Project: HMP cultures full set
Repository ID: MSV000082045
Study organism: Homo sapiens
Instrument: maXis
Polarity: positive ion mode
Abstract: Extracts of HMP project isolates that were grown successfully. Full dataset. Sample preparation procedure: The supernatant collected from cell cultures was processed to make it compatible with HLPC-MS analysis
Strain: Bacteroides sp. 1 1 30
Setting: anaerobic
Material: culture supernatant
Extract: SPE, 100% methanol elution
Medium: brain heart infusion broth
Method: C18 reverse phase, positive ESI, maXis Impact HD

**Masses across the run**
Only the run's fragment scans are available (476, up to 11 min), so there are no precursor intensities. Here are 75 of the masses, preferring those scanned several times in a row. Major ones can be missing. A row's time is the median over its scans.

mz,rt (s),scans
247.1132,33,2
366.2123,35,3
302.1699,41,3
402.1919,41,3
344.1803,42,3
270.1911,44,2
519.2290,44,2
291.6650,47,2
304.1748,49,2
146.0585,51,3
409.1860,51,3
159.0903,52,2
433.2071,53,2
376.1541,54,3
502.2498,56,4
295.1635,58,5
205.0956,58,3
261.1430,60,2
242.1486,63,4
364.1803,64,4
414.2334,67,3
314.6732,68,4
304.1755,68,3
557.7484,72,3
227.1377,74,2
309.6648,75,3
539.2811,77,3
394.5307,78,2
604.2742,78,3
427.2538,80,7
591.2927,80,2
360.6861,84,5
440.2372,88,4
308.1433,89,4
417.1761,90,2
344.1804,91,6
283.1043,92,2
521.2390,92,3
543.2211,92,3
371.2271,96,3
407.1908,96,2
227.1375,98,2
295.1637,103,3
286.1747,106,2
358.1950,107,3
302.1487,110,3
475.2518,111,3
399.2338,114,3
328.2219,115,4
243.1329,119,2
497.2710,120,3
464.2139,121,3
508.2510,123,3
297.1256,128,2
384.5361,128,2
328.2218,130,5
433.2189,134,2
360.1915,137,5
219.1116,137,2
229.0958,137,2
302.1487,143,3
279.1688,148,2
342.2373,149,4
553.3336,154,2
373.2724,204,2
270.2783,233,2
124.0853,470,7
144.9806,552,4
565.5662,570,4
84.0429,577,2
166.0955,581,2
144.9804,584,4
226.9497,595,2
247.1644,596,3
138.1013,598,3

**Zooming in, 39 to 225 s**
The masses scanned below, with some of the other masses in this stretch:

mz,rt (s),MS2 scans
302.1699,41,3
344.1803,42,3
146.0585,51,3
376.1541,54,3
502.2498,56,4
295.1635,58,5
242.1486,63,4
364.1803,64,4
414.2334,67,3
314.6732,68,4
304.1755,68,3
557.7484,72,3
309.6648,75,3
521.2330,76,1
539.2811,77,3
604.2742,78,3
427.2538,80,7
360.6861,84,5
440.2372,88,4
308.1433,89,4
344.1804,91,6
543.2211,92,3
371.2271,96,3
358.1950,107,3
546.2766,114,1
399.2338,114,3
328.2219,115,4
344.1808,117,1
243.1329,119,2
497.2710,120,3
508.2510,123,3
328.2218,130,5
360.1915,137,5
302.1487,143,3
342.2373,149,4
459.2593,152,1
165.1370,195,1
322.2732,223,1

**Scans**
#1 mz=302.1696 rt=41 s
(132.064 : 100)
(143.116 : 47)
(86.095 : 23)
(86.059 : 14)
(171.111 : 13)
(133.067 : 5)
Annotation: Likely formula C13H23N3O5 ([M+H]+, ion C13H24N3O5+). (p = 0.99). Likely class: Carboxylic acids and derivatives.
Structure candidates for C13H23N3O5 [M+H]+, most likely first:
- CC(C)CC(NC(=O)CN)C(=O)N1CC(O)CC1C(=O)O 27%
- CCC(C)C(NC(=O)CN)C(=O)N1CC(O)CC1C(=O)O (in silico) 6%
- none of these 67%
Peak formulas, by exact mass:
- 86.059 C4H8NO+
- 86.095 C5H12N+
- 132.064 C5H10NO3+
- 143.116 C7H15N2O+

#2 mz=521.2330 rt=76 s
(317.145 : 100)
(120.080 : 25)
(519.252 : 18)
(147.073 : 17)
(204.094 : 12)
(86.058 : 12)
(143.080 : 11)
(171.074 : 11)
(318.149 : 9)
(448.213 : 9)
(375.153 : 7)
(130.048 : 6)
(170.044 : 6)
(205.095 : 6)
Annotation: Likely formula C23H32N6O8 ([M+H]+, ion C23H33N6O8+). (p = 0.93).
Structure candidates for C23H32N6O8 [M+H]+, most likely first:
- NCC(=O)NC(Cc1ccccc1)C(=O)N1CC(O)CC1C(=O)NCC(=O)NC(CCC(N)=O)C(=O)O (in silico) 21%
- none of these 79%
Peak formulas, by exact mass:
- 170.044 C7H8NO4+
- 171.074 C5H9N5O2+•
- 317.145 C12H21N4O6+

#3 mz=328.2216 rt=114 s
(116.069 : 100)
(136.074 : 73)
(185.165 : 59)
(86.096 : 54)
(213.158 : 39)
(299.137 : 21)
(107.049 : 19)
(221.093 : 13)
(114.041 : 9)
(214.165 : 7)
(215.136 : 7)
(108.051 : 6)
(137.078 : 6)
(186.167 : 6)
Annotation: The ion is C16H30N3O4+. (p = 1.00).
Peak formulas, by exact mass:
- 86.096 C5H12N+
- 107.049 C7H7O+
- 136.074 C8H10NO+
- 185.165 C10H21N2O+
- 213.158 C11H21N2O2+

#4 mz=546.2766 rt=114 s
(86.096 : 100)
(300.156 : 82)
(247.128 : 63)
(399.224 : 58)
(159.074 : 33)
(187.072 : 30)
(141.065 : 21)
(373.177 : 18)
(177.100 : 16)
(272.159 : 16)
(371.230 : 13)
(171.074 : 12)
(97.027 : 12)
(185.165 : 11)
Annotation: Likely formula C23H39N5O10 ([M+H]+, ion C23H40N5O10+). (p = 0.95).
Peak formulas, by exact mass:
- 86.096 C5H12N+
- 97.027 C3H3N3O+•
- 141.065 C6H9N2O2+
- 171.074 C5H9N5O2+•
- 185.165 C10H21N2O+
- 187.072 C7H11N2O4+
- 247.128 C10H19N2O5+
- 272.159 C12H22N3O4+
- 373.177 C20H25N2O5+
- 399.224 C18H31N4O6+

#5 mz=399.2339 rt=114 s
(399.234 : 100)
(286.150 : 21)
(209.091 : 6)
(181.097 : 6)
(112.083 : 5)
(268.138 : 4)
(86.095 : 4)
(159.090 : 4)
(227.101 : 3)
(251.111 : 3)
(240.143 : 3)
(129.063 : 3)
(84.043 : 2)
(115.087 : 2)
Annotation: Likely formula C17H30N6O5 ([M+H]+, ion C17H31N6O5+). (p = 0.73).
Peak formulas, by exact mass:
- 84.043 C4H6NO+
- 86.095 C5H12N+
- 115.087 C5H11N2O+
- 181.097 C9H13N2O2+
- 209.091 C10H13N2O3+
- 227.101 C10H15N2O4+
- 240.143 C10H18N5O2+
- 251.111 C6H15N6O5+
- 268.138 C11H18N5O3+
- 286.150 C11H20N5O4+
- 399.234 precursor

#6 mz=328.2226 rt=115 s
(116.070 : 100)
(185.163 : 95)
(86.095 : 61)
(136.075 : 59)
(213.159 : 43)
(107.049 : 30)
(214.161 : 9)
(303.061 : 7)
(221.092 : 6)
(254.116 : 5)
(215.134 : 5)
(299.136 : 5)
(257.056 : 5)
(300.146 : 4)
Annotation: Likely formula C16H29N3O4 ([M+H]+, ion C16H30N3O4+). A better scan would help confirm this. (p = 0.77).
Structure candidates for C16H29N3O4 [M+H]+, most likely first:
- Ile-Val-Pro, CCC(C)C(N)C(=O)NC(C(=O)N1CCCC1C(=O)O)C(C)C 15%
- Leu-Val-Pro, CC(C)CC(N)C(=O)NC(C(=O)N1CCCC1C(=O)O)C(C)C 13%
- Val-Leu-Pro, CC(C)CC(NC(=O)C(N)C(C)C)C(=O)N1CCCC1C(=O)O 8%
- Val-Ile-Pro, CCC(C)C(NC(=O)C(N)C(C)C)C(=O)N1CCCC1C(=O)O 7%
- none of these 57%
Peak formulas, by exact mass:
- 107.049 C7H7O+
- 116.070 C5H10NO2+
- 136.075 C8H10NO+
- 213.159 C11H21N2O2+

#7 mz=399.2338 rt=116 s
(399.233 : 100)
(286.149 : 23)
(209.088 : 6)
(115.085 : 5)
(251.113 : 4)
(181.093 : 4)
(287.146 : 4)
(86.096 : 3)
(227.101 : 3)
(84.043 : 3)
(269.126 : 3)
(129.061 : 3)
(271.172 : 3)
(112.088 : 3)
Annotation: Likely formula C17H30N6O5 ([M+H]+, ion C17H31N6O5+). (p = 0.73).
Peak formulas, by exact mass:
- 86.096 C5H12N+
- 181.093 C4H13N4O4+
- 209.088 C5H13N4O5+
- 227.101 C10H15N2O4+
- 251.113 C11H15N4O3+
- 271.172 C7H23N6O5+
- 286.149 C11H20N5O4+
- 287.146 C10H19N6O4+
- 399.233 precursor

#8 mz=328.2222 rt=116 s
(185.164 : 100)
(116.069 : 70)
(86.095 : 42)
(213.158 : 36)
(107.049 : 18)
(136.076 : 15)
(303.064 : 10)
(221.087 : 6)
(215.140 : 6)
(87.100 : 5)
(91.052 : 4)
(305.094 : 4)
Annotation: Likely formula C16H29N3O4 ([M+H]+, ion C16H30N3O4+). (p = 0.97).
Structure candidates for C16H29N3O4 [M+H]+, most likely first:
- Val-Leu-Pro, CC(C)CC(NC(=O)C(N)C(C)C)C(=O)N1CCCC1C(=O)O 17%
- Val-Ile-Pro, CCC(C)C(NC(=O)C(N)C(C)C)C(=O)N1CCCC1C(=O)O 11%
- Ile-Val-Pro, CCC(C)C(N)C(=O)NC(C(=O)N1CCCC1C(=O)O)C(C)C 9%
- Leu-Val-Pro, CC(C)CC(N)C(=O)NC(C(=O)N1CCCC1C(=O)O)C(C)C 7%
- none of these 56%
Peak formulas, by exact mass:
- 107.049 C7H7O+
- 116.069 C5H10NO2+
- 136.076 C8H10NO+
- 185.164 C10H21N2O+
- 213.158 C11H21N2O2+
- 215.140 C10H19N2O3+

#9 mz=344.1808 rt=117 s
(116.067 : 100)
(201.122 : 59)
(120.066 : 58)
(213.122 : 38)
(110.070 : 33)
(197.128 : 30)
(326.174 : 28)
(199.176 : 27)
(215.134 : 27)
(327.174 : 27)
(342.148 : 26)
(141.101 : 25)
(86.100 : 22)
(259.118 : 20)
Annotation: Ion formula probably C15H26N3O6+.

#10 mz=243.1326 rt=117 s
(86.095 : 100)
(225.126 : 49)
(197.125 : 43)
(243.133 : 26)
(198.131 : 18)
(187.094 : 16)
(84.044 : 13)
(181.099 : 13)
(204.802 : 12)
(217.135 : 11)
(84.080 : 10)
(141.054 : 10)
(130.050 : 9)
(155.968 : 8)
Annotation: The ion is C11H19N2O4+. A better scan would help confirm this. Some main peaks are unassigned, so the spectrum may be mixed.

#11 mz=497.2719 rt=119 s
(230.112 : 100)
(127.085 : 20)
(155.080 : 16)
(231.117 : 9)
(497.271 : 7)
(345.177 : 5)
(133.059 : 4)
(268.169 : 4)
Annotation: [M+H]+ of C22H36N6O7; a weak lead is CCC(C)C(NC(=O)C1CCCN1C(=O)CN)C(=O)N1CCCC1C(=O)NC(CC(N)=O)C(=O)O or something close to it. (p = 0.52). Likely class: Polypeptides.
Peak formulas, by exact mass:
- 230.112 C9H16N3O4+
- 268.169 C18H22NO+
- 345.177 C14H25N4O6+
- 497.271 precursor

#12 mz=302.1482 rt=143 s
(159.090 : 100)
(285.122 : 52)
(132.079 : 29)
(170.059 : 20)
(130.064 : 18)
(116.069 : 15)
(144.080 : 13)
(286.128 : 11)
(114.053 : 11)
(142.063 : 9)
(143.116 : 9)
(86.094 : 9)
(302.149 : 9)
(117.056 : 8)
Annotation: Level 3: C16H19N3O3 | [M+H]+ | trp-pro or isomer | NC(Cc1c[nH]c2ccccc12)C(=O)N1CCCC1C(=O)O.
Peak formulas, by exact mass:
- 144.080 C10H10N+
- 170.059 C11H8NO+
- 285.122 C16H17N2O3+ (NH3 lost)
- 302.149 precursor

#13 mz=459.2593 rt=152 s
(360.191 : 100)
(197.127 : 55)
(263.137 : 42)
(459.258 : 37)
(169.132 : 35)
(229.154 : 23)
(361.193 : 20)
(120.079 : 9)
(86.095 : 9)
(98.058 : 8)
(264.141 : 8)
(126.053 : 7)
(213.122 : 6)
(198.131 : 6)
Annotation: Likely formula C24H34N4O5 ([M+H]+, ion C24H35N4O5+). (p = 0.96).
Structure candidates for C24H34N4O5 [M+H]+, most likely first:
- CC(C)C(N)C(=O)N1CCCC1C(=O)N1CCCC1C(=O)NC(Cc1ccccc1)C(=O)O (in silico) 23%
- none of these 77%
Peak formulas, by exact mass:
- 169.132 C9H17N2O+
- 197.127 C10H17N2O2+
- 213.122 C10H17N2O3+
- 229.154 C11H21N2O3+
- 263.137 C14H19N2O3+
- 360.191 C19H26N3O4+ (C5H9NO lost)
- 459.258 precursor

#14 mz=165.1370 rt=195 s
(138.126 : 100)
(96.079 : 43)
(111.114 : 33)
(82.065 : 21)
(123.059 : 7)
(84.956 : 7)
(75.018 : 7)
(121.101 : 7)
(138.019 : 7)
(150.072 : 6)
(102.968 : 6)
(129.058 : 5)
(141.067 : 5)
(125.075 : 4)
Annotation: Likely formula C10H16N2 ([M+H]+, ion C10H17N2+). (p = 0.76).
Structure candidates for C10H16N2 [M+H]+, most likely first:
- C1=C(C2=NCCCC2)CCCN1 14%
- 2,5-diisocyano-2,4-dimethylhexane, [C-]#[N+]C(C)C(C)CC(C)(C)[N+]#[C-] 6%
- 1-isocyano-4-(isocyanomethyl)heptane, [C-]#[N+]CCCC(CCC)C[N+]#[C-] 3%
- 2,5-diisocyano-2,5-dimethylhexane, [C-]#[N+]C(C)(C)CCC(C)(C)[N+]#[C-] 3%
- none of these 74%
Peak formulas, by exact mass:
- 82.065 C5H8N+ (C5H9N lost)
- 96.079 C6H10N+ (C4H7N lost)
- 121.101 C9H13+ (CH4N2 lost)
- 138.126 C9H16N+ (HCN lost)

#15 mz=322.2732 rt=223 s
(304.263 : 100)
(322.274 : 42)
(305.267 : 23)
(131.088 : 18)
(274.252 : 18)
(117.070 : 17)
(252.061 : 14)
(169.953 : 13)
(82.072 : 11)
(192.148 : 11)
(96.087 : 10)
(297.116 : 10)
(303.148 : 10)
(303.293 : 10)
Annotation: The ion is C20H36NO2+. (p = 0.98).
Peak formulas, by exact mass:
- 117.070 C9H9+
- 274.252 C19H32N+ (CH4O2 lost)
- 304.263 C20H34NO+ (H2O lost)
- 322.274 precursor

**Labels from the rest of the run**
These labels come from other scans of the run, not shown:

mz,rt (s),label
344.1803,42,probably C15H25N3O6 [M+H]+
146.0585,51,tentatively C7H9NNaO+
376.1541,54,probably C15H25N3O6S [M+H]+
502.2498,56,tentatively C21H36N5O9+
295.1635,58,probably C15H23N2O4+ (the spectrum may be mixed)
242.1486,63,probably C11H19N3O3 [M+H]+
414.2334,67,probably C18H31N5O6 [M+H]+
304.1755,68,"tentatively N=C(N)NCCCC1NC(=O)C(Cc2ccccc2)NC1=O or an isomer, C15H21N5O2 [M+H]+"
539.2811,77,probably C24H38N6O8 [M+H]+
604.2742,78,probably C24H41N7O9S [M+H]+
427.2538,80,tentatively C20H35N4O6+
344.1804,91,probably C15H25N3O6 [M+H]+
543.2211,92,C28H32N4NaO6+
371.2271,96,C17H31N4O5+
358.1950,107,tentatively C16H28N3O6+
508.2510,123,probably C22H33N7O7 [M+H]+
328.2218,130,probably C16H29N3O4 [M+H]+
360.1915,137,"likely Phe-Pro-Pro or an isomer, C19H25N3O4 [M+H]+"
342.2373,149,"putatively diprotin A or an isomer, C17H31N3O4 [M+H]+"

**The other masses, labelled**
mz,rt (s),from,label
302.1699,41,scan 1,probably C13H23N3O5 [M+H]+
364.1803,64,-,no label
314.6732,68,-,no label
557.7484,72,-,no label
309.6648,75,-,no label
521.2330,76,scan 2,probably C23H32N6O8 [M+H]+
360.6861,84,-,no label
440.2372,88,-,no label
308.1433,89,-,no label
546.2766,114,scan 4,probably C23H39N5O10 [M+H]+
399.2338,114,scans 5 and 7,probably C17H30N6O5 [M+H]+
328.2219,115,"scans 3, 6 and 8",probably C16H29N3O4 [M+H]+
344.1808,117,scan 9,tentatively C15H26N3O6+
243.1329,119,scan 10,probably C11H19N2O4+ (the spectrum may be mixed)
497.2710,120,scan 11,"tentatively CCC(C)C(NC(=O)C1CCCN1C(=O)CN)C(=O)N1CCCC1C(=O)NC(CC(N)=O)C(=O)O or an isomer, C22H36N6O7 [M+H]+"
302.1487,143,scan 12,"tentatively trp-pro or an isomer, C16H19N3O3 [M+H]+"
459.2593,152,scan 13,probably C24H34N4O5 [M+H]+
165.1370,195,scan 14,probably C10H16N2 [M+H]+
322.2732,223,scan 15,C20H36NO2+